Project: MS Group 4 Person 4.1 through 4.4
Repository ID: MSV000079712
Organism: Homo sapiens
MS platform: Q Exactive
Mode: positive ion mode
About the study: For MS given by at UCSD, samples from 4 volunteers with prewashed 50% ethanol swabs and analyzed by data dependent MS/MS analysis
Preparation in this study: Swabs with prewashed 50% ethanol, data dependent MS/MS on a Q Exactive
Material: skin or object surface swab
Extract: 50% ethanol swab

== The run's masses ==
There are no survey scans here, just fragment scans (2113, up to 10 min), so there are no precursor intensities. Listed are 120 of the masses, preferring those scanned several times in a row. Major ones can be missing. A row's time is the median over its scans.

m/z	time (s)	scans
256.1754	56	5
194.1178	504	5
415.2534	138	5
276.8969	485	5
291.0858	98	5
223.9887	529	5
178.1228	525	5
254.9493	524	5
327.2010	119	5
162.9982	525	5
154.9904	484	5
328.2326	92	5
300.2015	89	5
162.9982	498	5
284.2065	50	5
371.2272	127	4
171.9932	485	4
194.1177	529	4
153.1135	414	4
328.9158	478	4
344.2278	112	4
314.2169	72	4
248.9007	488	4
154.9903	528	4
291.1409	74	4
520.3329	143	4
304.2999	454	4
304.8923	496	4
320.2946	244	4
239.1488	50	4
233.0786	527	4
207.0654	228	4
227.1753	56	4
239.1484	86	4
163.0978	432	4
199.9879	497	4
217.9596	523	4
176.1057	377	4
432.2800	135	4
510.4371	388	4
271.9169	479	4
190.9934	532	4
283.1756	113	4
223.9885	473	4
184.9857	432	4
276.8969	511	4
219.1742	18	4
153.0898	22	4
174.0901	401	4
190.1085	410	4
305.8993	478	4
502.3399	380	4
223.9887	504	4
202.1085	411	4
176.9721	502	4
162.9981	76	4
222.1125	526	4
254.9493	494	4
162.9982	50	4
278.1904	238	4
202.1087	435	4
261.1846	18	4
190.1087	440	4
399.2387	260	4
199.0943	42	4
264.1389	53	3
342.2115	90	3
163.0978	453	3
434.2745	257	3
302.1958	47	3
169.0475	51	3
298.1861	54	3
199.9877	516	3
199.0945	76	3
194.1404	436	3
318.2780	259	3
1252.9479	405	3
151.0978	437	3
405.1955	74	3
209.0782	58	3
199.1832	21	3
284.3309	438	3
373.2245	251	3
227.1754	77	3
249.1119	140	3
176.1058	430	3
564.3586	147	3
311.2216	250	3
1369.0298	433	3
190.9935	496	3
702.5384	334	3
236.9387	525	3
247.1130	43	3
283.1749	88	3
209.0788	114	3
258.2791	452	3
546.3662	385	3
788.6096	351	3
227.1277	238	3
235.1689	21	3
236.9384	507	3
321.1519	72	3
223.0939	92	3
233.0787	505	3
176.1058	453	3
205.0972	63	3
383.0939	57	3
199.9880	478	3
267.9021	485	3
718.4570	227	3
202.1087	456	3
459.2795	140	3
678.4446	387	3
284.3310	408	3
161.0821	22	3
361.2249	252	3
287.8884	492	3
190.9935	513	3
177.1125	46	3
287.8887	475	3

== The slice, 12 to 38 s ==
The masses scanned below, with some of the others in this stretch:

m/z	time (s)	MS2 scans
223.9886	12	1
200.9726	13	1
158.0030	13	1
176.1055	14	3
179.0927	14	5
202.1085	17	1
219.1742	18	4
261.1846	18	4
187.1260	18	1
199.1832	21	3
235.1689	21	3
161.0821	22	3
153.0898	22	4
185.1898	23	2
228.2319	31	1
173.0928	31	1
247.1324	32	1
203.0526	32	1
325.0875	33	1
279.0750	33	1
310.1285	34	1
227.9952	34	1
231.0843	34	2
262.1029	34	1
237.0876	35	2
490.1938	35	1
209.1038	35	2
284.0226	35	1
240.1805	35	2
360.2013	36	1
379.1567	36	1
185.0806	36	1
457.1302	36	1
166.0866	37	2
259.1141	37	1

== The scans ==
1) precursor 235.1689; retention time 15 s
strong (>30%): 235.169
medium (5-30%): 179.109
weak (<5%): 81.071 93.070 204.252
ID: Likely formula C15H22O2 ([M+H]+, ion C15H23O2+).

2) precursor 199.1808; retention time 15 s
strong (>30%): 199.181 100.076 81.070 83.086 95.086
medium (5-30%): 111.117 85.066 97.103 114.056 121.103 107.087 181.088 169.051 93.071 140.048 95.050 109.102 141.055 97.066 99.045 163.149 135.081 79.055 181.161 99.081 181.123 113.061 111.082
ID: Tentative composition C11H23N2O+. The call may need more than this one scan.

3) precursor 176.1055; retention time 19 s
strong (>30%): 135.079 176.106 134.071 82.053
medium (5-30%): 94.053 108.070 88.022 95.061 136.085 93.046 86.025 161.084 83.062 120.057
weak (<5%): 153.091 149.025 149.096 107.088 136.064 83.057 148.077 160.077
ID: By mass alone: 134.071 C7H8N3+.

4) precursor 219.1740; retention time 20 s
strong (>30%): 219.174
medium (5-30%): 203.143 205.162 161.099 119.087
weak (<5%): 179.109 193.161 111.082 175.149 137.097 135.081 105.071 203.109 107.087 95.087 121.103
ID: Tentative composition C15H23O+.

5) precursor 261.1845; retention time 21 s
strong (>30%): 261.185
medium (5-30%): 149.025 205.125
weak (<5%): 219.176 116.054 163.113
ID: Tentative composition C17H25O2+. The call may need more than this one scan.

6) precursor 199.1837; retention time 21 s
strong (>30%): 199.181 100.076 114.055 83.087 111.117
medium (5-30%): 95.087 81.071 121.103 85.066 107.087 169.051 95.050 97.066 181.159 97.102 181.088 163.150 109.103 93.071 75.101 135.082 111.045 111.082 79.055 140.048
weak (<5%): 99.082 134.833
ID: Unknown.

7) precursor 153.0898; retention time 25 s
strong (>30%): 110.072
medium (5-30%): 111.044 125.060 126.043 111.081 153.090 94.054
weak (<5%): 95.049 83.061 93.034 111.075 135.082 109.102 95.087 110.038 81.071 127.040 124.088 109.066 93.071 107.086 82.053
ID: Likely formula C9H12O2 ([M+H]+, ion C9H13O2+).

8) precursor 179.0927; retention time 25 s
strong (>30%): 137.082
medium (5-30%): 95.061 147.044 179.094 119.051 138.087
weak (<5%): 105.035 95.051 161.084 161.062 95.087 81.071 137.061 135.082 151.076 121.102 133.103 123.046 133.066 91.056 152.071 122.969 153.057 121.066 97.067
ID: Tentative composition C8H11N4O+. This scan alone may not settle the call.
Annotated peaks: m/z 95.061 C5H7N2+ (C3H4N2O lost); m/z 137.082 C6H9N4+ (C2H2O lost); m/z 179.094 C8H11N4O+ precursor

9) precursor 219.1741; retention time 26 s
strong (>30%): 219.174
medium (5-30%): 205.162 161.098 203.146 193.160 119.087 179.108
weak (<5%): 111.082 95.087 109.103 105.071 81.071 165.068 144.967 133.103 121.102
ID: Tentative composition C15H23O+.

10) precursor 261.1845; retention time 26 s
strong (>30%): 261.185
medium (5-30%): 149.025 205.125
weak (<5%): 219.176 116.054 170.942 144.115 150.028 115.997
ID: Tentative composition C17H25O2+. The call may need more than this one scan.

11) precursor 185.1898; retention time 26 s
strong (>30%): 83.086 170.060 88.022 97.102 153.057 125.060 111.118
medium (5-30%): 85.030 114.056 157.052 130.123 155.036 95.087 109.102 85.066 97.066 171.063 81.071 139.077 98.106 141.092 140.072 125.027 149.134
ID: Likely formula C12H24O ([M+H]+, ion C12H25O+). Much of the strong signal is not assigned to this ion.

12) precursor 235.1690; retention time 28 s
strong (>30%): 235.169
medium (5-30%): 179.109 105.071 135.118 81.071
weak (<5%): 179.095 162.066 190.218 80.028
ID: The ion is C15H23O2+. This scan alone may not settle the call.

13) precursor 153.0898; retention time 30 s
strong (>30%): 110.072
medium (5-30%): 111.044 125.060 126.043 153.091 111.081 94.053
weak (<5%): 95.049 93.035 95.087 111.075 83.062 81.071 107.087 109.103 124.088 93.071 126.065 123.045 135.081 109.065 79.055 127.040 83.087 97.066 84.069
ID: Likely formula C9H12O2 ([M+H]+, ion C9H13O2+).

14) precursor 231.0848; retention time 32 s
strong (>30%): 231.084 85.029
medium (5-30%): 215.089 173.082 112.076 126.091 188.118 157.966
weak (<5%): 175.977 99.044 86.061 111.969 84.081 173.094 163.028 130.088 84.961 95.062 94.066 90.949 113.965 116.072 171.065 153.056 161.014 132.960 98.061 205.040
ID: By mass alone: 126.091 C7H12NO+, 112.076 C6H10NO+, 99.044 C5H7O2+, 86.061 C4H8NO+, 84.081 C5H10N+.

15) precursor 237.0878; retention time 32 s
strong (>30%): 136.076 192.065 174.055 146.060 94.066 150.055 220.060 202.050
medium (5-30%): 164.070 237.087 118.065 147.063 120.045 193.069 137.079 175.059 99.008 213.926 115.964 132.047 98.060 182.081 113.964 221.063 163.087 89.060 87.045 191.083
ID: Probably not a sample metabolite as such: calcium adduct ion, CaC7H19NO5+.

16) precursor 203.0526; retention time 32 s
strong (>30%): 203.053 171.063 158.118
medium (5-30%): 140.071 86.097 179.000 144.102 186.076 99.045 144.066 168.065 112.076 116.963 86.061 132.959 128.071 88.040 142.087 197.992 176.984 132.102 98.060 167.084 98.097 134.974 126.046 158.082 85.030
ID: By mass alone: 98.060 C5H8NO+.

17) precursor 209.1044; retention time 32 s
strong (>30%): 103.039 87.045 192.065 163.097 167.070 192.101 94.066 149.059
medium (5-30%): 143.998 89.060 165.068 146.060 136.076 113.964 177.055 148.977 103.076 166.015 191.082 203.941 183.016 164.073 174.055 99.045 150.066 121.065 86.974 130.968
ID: By mass alone: 103.076 C5H11O2+, 94.066 C6H8N+, 89.060 C4H9O2+, 87.045 C4H7O2+. Commonly read as 89.060 (polyethylene glycol unit), though other structures fit.

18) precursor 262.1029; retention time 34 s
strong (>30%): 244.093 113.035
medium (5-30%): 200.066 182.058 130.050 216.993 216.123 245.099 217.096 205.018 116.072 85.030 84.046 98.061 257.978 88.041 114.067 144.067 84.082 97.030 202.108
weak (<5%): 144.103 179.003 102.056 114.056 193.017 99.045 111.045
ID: Tentative composition C9H16N3O6+.
Annotated peaks: m/z 97.030 C5H5O2+; m/z 102.056 C4H8NO2+; m/z 113.035 C4H5N2O2+; m/z 114.056 C5H8NO2+; m/z 130.050 C5H8NO3+; m/z 200.066 C7H10N3O4+ (C2H6O2 lost); m/z 244.093 C9H14N3O5+ (H2O lost)

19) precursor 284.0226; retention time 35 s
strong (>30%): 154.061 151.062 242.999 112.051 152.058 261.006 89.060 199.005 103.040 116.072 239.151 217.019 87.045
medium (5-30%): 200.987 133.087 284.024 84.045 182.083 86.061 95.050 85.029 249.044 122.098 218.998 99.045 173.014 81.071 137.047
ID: Unassigned.

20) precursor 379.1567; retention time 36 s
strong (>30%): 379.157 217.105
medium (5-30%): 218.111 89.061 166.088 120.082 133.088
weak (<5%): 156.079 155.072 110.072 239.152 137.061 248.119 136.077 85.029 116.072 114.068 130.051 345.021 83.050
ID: Likely formula C14H28O10 ([M+Na]+, ion C14H28NaO10+).
Chance of each structure for C14H28O10 [M+Na]+: 0.48 OCCOCCOCCOCCOC1OC(CO)C(O)C(O)C1O; 0.52 none of these
Annotated peaks: m/z 217.105 C8H18NaO5+; m/z 379.157 C14H28NaO10+ precursor

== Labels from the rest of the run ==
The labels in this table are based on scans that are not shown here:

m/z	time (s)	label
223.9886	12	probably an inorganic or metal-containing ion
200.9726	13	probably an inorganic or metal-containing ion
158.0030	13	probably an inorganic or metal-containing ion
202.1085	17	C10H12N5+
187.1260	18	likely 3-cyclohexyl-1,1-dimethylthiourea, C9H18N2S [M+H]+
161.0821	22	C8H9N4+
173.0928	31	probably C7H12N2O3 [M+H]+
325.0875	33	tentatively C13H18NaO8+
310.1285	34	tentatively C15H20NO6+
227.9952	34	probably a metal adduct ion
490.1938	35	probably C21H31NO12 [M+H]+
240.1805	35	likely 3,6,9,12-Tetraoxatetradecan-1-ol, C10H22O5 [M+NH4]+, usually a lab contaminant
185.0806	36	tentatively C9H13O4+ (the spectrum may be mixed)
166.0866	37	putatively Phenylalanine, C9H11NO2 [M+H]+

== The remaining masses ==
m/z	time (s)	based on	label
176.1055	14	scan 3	unknown
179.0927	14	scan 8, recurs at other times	tentatively C8H11N4O+ (perhaps background, or a peak's tail)
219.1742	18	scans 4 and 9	tentatively C15H23O+
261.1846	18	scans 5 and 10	tentatively C17H25O2+
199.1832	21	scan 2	tentatively C11H23N2O+
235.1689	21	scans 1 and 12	probably C15H22O2 [M+H]+
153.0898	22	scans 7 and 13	probably C9H12O2 [M+H]+
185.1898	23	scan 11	probably C12H24O [M+H]+ (the spectrum may be mixed)
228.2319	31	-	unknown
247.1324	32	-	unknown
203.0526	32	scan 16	unknown
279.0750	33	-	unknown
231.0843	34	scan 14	unknown
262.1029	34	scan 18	tentatively C9H16N3O6+
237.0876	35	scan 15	probably a calcium adduct ion
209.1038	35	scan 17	unknown
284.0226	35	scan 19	unknown
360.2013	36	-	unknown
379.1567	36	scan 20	probably C14H28O10 [M+Na]+
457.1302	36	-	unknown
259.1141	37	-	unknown